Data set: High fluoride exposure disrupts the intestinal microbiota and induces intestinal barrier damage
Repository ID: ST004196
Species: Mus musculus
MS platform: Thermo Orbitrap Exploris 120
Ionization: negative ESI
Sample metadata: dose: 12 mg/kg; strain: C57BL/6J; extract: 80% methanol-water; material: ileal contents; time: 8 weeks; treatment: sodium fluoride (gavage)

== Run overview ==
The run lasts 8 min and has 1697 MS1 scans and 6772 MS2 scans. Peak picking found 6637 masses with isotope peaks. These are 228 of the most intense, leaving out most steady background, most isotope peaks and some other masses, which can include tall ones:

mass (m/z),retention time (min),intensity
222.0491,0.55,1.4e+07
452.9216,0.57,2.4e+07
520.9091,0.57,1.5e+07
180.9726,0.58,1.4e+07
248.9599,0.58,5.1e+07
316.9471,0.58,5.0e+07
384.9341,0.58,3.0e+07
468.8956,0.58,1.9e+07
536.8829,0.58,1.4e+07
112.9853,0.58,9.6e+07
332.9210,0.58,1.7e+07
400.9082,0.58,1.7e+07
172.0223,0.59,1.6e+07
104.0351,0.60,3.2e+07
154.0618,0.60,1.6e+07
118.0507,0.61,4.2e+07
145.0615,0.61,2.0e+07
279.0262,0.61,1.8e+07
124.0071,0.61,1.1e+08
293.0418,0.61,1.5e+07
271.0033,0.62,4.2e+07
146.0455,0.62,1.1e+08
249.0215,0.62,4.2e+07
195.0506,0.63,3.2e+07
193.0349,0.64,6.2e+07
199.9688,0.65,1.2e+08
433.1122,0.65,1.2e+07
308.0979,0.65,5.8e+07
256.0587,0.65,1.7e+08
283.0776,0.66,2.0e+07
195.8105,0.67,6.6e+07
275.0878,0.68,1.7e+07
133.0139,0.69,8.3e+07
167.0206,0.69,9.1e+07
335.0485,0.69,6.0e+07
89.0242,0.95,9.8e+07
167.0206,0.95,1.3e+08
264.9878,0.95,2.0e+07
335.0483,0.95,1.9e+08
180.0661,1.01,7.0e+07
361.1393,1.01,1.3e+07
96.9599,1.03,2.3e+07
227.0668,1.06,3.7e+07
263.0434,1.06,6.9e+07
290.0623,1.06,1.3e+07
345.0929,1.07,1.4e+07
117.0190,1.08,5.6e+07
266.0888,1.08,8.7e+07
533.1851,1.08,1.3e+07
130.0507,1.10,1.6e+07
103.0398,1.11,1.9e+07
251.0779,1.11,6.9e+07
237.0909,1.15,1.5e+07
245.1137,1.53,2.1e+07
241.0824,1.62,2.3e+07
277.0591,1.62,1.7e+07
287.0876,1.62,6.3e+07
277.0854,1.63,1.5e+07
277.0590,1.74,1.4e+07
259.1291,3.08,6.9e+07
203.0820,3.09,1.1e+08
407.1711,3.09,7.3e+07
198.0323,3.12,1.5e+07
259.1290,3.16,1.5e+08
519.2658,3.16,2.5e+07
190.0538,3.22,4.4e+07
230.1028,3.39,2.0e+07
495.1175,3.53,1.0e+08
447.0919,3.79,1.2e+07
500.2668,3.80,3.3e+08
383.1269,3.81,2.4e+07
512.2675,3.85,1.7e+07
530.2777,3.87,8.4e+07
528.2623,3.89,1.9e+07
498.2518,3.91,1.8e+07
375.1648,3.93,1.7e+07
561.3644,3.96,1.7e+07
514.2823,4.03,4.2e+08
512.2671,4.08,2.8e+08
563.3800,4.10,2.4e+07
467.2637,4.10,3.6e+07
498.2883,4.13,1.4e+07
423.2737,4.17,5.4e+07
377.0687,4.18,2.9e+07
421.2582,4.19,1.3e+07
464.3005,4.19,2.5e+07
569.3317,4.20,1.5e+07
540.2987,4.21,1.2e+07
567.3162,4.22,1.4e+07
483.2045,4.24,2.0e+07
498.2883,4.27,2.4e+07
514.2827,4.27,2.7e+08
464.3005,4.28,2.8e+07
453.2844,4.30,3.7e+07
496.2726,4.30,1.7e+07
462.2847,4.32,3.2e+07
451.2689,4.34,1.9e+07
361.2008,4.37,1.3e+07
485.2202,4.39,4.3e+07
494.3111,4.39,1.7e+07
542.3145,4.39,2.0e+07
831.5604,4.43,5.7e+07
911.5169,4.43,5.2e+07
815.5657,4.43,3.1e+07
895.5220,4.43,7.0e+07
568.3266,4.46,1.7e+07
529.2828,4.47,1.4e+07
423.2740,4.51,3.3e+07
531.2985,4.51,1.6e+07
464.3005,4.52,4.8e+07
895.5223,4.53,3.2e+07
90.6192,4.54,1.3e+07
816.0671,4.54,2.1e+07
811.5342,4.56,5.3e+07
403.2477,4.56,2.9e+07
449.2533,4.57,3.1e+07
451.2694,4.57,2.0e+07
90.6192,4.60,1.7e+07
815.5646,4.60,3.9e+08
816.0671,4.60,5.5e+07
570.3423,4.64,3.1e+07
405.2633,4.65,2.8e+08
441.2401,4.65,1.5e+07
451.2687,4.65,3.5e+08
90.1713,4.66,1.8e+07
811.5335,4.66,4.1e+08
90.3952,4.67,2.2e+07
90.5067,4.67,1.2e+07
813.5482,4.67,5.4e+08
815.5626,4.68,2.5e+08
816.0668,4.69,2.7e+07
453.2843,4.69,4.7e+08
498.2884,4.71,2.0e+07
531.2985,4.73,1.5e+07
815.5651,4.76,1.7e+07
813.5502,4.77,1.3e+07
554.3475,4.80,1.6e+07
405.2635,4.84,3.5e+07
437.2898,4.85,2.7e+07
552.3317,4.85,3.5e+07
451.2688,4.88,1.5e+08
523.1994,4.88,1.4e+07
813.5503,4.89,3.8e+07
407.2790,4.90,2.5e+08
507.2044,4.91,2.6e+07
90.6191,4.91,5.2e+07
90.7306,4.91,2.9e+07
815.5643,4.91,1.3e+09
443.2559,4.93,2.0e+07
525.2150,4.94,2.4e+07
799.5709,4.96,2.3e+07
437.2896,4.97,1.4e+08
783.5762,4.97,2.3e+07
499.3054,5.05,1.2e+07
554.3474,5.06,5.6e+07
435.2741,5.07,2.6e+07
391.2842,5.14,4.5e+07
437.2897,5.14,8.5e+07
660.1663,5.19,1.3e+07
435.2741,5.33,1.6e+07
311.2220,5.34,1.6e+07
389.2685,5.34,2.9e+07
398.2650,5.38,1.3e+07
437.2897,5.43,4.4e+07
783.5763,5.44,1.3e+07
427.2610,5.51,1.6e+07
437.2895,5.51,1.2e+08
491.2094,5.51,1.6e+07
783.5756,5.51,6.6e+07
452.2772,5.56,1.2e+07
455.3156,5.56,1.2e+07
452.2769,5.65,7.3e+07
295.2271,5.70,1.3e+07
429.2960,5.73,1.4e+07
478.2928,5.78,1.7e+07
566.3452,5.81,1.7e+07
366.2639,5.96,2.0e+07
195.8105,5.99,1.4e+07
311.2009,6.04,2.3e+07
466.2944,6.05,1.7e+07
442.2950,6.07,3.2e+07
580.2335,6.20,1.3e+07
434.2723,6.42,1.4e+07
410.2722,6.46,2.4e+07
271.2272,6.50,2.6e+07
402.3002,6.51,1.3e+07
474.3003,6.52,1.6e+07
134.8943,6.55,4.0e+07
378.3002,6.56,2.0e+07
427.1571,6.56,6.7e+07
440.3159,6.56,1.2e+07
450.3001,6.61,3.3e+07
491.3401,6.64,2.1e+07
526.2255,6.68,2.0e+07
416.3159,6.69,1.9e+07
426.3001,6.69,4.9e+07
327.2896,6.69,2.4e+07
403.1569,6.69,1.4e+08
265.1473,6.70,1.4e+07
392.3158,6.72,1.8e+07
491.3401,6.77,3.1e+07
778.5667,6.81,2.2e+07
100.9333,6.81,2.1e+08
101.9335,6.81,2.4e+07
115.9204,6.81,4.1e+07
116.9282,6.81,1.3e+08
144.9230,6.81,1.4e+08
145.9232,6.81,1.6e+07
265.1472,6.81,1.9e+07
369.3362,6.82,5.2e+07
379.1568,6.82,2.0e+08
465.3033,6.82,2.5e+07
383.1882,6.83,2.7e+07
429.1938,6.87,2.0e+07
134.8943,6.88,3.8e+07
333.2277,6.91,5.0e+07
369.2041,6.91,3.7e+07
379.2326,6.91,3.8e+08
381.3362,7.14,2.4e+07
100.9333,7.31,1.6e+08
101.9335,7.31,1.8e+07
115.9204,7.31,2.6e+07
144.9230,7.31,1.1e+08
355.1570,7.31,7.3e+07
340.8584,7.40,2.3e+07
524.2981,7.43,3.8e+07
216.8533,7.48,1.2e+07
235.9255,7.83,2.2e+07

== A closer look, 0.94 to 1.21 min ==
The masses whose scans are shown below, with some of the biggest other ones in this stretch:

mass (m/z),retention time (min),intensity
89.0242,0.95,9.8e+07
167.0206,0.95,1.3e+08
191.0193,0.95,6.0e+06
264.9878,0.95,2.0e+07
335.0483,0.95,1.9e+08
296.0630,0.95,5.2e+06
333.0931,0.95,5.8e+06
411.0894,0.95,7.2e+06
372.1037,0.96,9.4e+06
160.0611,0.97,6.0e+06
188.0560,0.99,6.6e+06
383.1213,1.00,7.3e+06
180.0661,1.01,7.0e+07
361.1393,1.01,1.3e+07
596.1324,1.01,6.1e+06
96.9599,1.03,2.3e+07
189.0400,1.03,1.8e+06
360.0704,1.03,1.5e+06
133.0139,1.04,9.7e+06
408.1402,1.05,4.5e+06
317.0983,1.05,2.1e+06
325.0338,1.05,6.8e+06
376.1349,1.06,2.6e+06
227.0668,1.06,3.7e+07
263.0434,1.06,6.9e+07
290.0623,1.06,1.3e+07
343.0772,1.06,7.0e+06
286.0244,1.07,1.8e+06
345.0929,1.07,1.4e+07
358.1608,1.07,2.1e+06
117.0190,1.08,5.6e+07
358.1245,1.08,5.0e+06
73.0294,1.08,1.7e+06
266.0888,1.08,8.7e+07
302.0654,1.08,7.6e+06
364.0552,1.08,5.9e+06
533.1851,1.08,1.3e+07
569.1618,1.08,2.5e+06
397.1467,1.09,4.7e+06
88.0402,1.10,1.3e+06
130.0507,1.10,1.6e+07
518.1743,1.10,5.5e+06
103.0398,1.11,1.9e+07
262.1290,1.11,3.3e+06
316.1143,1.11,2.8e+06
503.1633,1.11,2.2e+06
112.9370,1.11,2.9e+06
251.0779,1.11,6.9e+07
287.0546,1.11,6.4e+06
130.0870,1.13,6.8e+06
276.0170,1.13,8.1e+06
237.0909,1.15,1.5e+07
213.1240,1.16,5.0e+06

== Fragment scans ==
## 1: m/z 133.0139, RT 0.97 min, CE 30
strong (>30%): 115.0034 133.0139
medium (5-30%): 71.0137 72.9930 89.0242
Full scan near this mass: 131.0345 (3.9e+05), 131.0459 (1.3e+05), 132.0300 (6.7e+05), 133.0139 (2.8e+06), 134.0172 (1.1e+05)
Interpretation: Level 2: Malic acid | C4H6O5 | [M-H]- | O=C(O)CC(O)C(=O)O. (Hydroxy acids and derivatives).
Peaks: 133.0139: C4H5O5- (precursor); 115.0034: C4H3O4-; 89.0242: C3H5O3-; 72.9930: C2HO3-; 71.0137: C3H3O2-

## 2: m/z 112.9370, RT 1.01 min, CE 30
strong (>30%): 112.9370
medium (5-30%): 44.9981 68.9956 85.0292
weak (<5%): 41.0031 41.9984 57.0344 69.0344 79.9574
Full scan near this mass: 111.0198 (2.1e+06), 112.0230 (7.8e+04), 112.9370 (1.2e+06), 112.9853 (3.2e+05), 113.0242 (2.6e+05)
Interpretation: Not annotated.

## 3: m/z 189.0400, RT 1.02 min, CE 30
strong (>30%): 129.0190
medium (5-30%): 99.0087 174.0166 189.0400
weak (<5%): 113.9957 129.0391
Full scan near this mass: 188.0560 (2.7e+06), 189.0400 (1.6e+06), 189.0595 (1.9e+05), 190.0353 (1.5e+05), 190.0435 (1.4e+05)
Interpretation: The ion is C7H9O6-.
Peaks: 189.0400: C7H9O6- (precursor); 174.0166: C6H6O6-•; 129.0190: C5H5O4-; 99.0087: C4H3O3-

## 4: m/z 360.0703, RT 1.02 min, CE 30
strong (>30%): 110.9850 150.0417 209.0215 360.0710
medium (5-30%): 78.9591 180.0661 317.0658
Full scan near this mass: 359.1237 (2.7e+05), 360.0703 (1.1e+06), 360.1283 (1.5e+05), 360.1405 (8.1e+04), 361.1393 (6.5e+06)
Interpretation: The ion is C11H15N5O7P-.
Peaks: 360.0710: C11H15N5O7P- (precursor); 317.0658: C10H14N4O6P-; 209.0215: C6H10O6P-; 150.0417: C5H4N5O-; 110.9850: CH4O4P-; 78.9591: O3P-

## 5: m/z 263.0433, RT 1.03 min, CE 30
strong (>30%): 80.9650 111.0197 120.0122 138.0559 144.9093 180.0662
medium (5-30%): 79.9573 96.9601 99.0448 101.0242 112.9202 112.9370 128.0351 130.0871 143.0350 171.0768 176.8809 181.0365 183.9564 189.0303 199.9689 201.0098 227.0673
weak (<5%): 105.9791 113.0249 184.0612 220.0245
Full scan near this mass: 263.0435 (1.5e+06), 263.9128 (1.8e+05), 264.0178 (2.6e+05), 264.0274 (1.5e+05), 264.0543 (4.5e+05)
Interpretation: The ion is C9H12ClN2O5-. This scan alone may not settle the call.

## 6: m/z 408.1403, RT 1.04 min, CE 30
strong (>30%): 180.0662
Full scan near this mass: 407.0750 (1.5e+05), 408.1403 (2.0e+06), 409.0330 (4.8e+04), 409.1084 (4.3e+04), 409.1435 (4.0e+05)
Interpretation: Ion formula probably C18H22N3O8-.
Peaks: 180.0662: C9H10NO3-

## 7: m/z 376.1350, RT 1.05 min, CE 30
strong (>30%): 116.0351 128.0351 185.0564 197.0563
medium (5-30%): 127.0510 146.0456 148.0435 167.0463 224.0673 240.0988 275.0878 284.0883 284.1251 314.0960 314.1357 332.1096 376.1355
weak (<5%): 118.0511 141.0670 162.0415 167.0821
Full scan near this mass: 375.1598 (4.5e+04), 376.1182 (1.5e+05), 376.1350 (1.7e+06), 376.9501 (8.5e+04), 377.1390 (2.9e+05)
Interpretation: Likely formula C14H23N3O9 ([M-H]-, ion C14H22N3O9-). Likely class: Polypeptides.
Peaks: 376.1355: C14H22N3O9- (precursor); 332.1096: C12H18N3O8-; 314.1357: C13H20N3O6-; 284.1251: C12H18N3O5-; 284.0883: C11H14N3O6-; 275.0878: C10H15N2O7-; 240.0988: C10H14N3O4-; 224.0673: C9H10N3O4-; 197.0563: C8H9N2O4-; 185.0564: C7H9N2O4-; 167.0821: C8H11N2O2-; 167.0463: C7H7N2O3-; 146.0456: C5H8NO4-; 141.0670: C6H9N2O2-; 128.0351: C5H6NO3-; 127.0510: C5H7N2O2-; 118.0511: C4H8NO3-; 116.0351: C4H6NO3-

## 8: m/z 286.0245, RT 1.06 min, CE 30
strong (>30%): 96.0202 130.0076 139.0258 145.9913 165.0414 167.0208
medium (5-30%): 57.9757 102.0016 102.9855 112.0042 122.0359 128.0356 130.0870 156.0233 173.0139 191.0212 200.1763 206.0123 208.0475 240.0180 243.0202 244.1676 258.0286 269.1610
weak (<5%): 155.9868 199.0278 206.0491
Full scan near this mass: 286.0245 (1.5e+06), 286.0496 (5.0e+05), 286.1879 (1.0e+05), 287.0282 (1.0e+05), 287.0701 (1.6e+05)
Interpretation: Level 4: C8H8N5O5S-.
Peaks: 208.0475: C7H6N5O3-; 173.0139: C4H5N4O2S-; 167.0208: C5H3N4O3-; 165.0414: C6H5N4O2-; 156.0233: C5H6N3OS-; 155.9868: C4H2N3O2S-; 145.9913: C4H4NO3S-; 139.0258: C4H3N4O2-; 130.0076: C3H4N3OS-; 128.0356: C5H6NO3-; 122.0359: C5H4N3O-; 112.0042: C4H2NO3-; 102.9855: C3H3O2S-; 102.0016: C3H4NOS-; 96.0202: C3H2N3O-; 57.9757: CNS-

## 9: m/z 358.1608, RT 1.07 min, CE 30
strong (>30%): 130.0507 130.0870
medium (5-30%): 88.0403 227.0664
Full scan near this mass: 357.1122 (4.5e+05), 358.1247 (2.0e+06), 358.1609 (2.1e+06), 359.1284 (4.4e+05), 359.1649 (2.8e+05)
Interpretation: Likely formula C15H25N3O7 ([M-H]-, ion C15H24N3O7-).
Peaks: 227.0664: C9H11N2O5-; 130.0870: C6H12NO2-; 130.0507: C5H8NO3-; 88.0403: C3H6NO2-

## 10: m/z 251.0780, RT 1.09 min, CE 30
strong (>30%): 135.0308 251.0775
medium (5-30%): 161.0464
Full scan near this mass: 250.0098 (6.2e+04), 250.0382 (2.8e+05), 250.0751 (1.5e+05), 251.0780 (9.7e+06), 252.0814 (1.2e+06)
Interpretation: [M-H]- of C10H12N4O4, probably Deoxyinosine, O=c1[nH]cnc2c1ncn2C1CC(O)C(CO)O1. Likely class: Purine nucleosides.
Peaks: 251.0775: C10H11N4O4- (precursor); 161.0464: C7H5N4O-; 135.0308: C5H3N4O- (*n1cnc2c(=O)[nH]cnc21)
Chance of each structure for C10H12N4O4 [M-H]-: Deoxyinosine, O=c1[nH]cnc2c1ncn2C1CC(O)C(CO)O1, p=0.75; other, p=0.25

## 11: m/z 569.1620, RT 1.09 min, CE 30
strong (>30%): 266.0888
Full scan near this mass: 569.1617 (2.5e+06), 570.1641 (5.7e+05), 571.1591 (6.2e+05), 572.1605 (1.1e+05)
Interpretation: The ion is C20H26ClN10O8-. Another ion of the same compound would help confirm this.

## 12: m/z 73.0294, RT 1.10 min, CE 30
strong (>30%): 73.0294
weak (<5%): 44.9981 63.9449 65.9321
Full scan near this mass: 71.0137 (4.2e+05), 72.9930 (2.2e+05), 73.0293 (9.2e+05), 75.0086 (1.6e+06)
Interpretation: The ion is C3H5O2-.
Peaks: 73.0294: C3H5O2- (precursor); 44.9981: CHO2-
Chance of each structure for C3H6O2 [M-H]-: propionate, CCC(=O)O, p=0.15; other, p=0.85

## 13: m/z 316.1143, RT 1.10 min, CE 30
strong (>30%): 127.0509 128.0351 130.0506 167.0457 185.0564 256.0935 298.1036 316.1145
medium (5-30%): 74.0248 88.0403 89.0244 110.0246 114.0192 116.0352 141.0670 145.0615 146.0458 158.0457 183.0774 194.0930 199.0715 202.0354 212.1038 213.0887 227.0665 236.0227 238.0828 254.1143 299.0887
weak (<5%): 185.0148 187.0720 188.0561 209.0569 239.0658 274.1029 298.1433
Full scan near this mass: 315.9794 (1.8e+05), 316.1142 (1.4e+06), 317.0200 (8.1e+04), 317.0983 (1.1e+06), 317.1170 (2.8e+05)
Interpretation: The ion is C12H18N3O7-. Likely class: Carboxylic acids and derivatives.
Peaks: 316.1145: C12H18N3O7- (precursor); 299.0887: C12H15N2O7-; 298.1036: C12H16N3O6-; 274.1029: C10H16N3O6-; 256.0935: C10H14N3O5-; 254.1143: C11H16N3O4-; 239.0658: C10H11N2O5-; 238.0828: C10H12N3O4-; 227.0665: C9H11N2O5-; 212.1038: C9H14N3O3-; 209.0569: C9H9N2O4-; 202.0354: C7H8NO6-; 199.0715: C8H11N2O4-; 194.0930: C9H12N3O2-; 188.0561: C7H10NO5-; 187.0720: C7H11N2O4-; 185.0564: C7H9N2O4-; 183.0774: C8H11N2O3-; 167.0457: C7H7N2O3-; 158.0457: C6H8NO4-; 146.0458: C5H8NO4-; 145.0615: C5H9N2O3-; 141.0670: C6H9N2O2-; 130.0506: C5H8NO3-; 128.0351: C5H6NO3-; 127.0509: C5H7N2O2-; 116.0352: C4H6NO3-; 114.0192: C4H4NO3-; 110.0246: C5H4NO2-; 89.0244: C3H5O3-; 88.0403: C3H6NO2-; 74.0248: C2H4NO2-

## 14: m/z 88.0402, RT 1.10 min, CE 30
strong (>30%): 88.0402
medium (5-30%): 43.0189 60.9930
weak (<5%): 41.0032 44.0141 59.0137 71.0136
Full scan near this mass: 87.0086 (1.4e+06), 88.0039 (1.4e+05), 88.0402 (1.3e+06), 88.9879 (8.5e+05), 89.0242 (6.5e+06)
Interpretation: Comes out with scan 13, which has this ion among its fragments, so it may be a piece formed before the scan. From this scan alone: Likely formula C3H7NO2 ([M-H]-, ion C3H6NO2-).
Peaks: 88.0402: C3H6NO2- (precursor); 71.0136: C3H3O2-; 59.0137: C2H3O2-; 44.0141: CH2NO-; 43.0189: C2H3O-; 41.0032: C2HO-
Chance of each structure for C3H7NO2 [M-H]-: Alanine, CC(N)C(=O)O, p=0.12; Lactamide, CC(O)C(N)=O, p=0.11; Sarcosine, CNCC(=O)O, p=0.05; beta-Alanine, NCCC(=O)O, p=0.05; other, p=0.67

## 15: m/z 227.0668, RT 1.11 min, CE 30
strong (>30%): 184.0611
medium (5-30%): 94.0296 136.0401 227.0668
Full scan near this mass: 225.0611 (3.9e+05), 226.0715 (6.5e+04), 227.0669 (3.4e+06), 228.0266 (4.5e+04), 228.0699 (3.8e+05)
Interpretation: Appears at about the same time as scan 5, and together they fit one molecule, C9H12N2O5, as [M+Cl]- there and [M-H]- here. Putatively deoxyuridine (C9H12N2O5, [M-H]-): O=c1nc(O)ccn1C1CC(O)C(CO)O1. Class: Nucleosides, nucleotides, and analogues / Pyrimidine nucleosides.
Peaks: 227.0668: C9H11N2O5- (precursor); 184.0611: C8H10NO4-; 136.0401: C7H6NO2-; 94.0296: C5H4NO-

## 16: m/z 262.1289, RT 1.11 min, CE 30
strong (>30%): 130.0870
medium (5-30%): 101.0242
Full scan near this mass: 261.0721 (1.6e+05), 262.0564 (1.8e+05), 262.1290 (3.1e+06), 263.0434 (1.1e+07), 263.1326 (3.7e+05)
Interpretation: Likely formula C11H21NO6 ([M-H]-, ion C11H20NO6-). Likely class: Carboxylic acids and derivatives.
Peaks: 130.0870: C6H12NO2-; 101.0242: C4H5O3-
Chance of each structure for C11H21NO6 [M-H]-: CC(C)CC(NCC(=O)C(O)C(O)CO)C(=O)O, p=0.17; CCC(C)C(NCC(=O)C(O)C(O)CO)C(=O)O, p=0.05; other, p=0.78

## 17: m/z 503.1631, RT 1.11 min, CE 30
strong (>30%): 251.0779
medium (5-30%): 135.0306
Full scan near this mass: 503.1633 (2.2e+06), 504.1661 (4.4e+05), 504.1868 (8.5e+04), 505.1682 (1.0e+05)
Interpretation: Comes out with scan 10, and the two masses fit one molecule, C10H12N4O4, as [M-H]- there and [2M-H]- here. So this ion is probably C20H23N8O8-.
Peaks: 251.0779: C10H11N4O4-; 135.0306: C5H3N4O-

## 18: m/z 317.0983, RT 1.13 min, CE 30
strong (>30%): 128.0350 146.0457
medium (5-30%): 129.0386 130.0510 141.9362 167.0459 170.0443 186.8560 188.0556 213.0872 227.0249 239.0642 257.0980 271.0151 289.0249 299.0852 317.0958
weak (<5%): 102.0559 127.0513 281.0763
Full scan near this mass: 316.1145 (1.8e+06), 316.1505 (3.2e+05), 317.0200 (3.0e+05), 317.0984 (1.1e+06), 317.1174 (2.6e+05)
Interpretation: Likely formula C12H18N2O8 ([M-H]-, ion C12H17N2O8-). Likely class: Carboxylic acids and derivatives.
Peaks: 317.0958: C12H17N2O8- (precursor); 281.0763: C12H13N2O6-; 213.0872: C9H13N2O4-; 188.0556: C7H10NO5-; 167.0459: C7H7N2O3-; 146.0457: C5H8NO4-; 130.0510: C5H8NO3-; 128.0350: C5H6NO3-; 127.0513: C5H7N2O2-; 102.0559: C4H8NO2-
Chance of each structure for C12H18N2O8 [M-H]-: CC(=O)NC(CCC(=O)NC(CCC(=O)O)C(=O)O)C(=O)O (in silico), p=0.14; CC(=O)NC(CCC(=O)O)C(=O)NC(CCC(=O)O)C(=O)O, p=0.09; other, p=0.77

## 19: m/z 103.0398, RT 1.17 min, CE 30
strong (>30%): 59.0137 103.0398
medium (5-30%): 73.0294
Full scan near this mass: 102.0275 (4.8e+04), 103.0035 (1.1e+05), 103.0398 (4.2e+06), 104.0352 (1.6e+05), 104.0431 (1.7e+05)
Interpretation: The ion is C4H7O3-.
Peaks: 103.0398: C4H7O3- (precursor); 73.0294: C3H5O2-; 59.0137: C2H3O2-

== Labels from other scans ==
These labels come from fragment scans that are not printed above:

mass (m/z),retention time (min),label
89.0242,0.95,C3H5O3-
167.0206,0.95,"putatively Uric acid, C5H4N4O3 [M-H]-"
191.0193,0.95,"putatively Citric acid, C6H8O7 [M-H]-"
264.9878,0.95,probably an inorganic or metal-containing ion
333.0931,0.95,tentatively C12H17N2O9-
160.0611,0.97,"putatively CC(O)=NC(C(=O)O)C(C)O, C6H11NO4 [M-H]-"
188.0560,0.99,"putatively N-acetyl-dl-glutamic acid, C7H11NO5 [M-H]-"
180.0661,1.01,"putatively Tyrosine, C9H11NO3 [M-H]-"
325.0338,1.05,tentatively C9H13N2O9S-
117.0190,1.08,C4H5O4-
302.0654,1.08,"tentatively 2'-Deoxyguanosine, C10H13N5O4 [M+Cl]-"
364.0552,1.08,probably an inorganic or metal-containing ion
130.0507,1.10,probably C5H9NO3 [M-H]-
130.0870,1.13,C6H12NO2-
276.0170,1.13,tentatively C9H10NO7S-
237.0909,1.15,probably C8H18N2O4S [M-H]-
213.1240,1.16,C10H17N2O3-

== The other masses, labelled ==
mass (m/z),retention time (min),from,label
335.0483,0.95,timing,probably [2M-H]- of the molecule that gives 167.0206 (putatively Uric acid)
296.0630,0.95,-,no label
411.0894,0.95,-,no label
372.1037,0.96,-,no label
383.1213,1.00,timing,probably [2M+Na-2H]- of the molecule that gives 180.0661 (putatively Tyrosine)
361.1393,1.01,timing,probably [2M-H]- of the molecule that gives 180.0661 (putatively Tyrosine)
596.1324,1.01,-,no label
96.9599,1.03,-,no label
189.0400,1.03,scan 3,C7H9O6-
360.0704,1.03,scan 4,C11H15N5O7P-
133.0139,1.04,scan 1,"putatively Malic acid, C4H6O5 [M-H]-"
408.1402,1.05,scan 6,tentatively C18H22N3O8-
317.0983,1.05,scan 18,probably C12H18N2O8 [M-H]-
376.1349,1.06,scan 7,probably C14H23N3O9 [M-H]-
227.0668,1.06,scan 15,"putatively deoxyuridine, C9H12N2O5 [M-H]-"
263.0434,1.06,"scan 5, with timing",probably [M+Cl]- of the molecule that gives 227.0668 (putatively deoxyuridine)
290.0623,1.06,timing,probably [M+NO3]- of the molecule that gives 227.0668 (putatively deoxyuridine)
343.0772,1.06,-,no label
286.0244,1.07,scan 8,C8H8N5O5S-
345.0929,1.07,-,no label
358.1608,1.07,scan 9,probably C15H25N3O7 [M-H]-
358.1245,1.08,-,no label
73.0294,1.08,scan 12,C3H5O2-
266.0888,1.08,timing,probably [M-H]- of the molecule that gives 302.0654 (tentatively 2'-Deoxyguanosine)
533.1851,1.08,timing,probably [2M-H]- of the molecule that gives 302.0654 (tentatively 2'-Deoxyguanosine)
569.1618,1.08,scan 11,probably C20H26ClN10O8-
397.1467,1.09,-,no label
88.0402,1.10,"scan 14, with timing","C3H6NO2-, probably an in-source fragment of the molecule that gives 316.1143 (C12H18N3O7-)"
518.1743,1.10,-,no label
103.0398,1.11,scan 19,C4H7O3-
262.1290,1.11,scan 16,probably C11H21NO6 [M-H]-
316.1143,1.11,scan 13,C12H18N3O7-
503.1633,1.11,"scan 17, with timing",probably [2M-H]- of the molecule that gives 251.0779 (likely Deoxyinosine)
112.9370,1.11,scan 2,no label
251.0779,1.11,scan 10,"likely Deoxyinosine, C10H12N4O4 [M-H]-"
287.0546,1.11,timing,probably [M+Cl]- of the molecule that gives 251.0779 (likely Deoxyinosine)

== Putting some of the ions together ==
- At 0.95 min, 2 masses probably come from one molecule, putatively Uric acid (C5H4N4O3): 167.0206 [M-H]- and 335.0483 [2M-H]-.
- At 1.01 min, 3 masses probably come from one molecule, putatively Tyrosine (C9H11NO3): 180.0661 [M-H]-, 361.1393 [2M-H]- and 383.1213 [2M+Na-2H]-.
- At 1.06 min, 3 masses probably come from one molecule, putatively deoxyuridine (C9H12N2O5): 227.0668 [M-H]-, 263.0434 [M+Cl]- and 290.0623 [M+NO3]-.
- At 1.08 min, 3 masses probably come from one molecule, tentatively 2'-Deoxyguanosine (C10H13N5O4): 302.0654 [M+Cl]-, 266.0888 [M-H]- and 533.1851 [2M-H]-.
- At 1.11 min, 3 masses probably come from one molecule, likely Deoxyinosine (C10H12N4O4): 251.0779 [M-H]-, 287.0546 [M+Cl]- and 503.1633 [2M-H]-.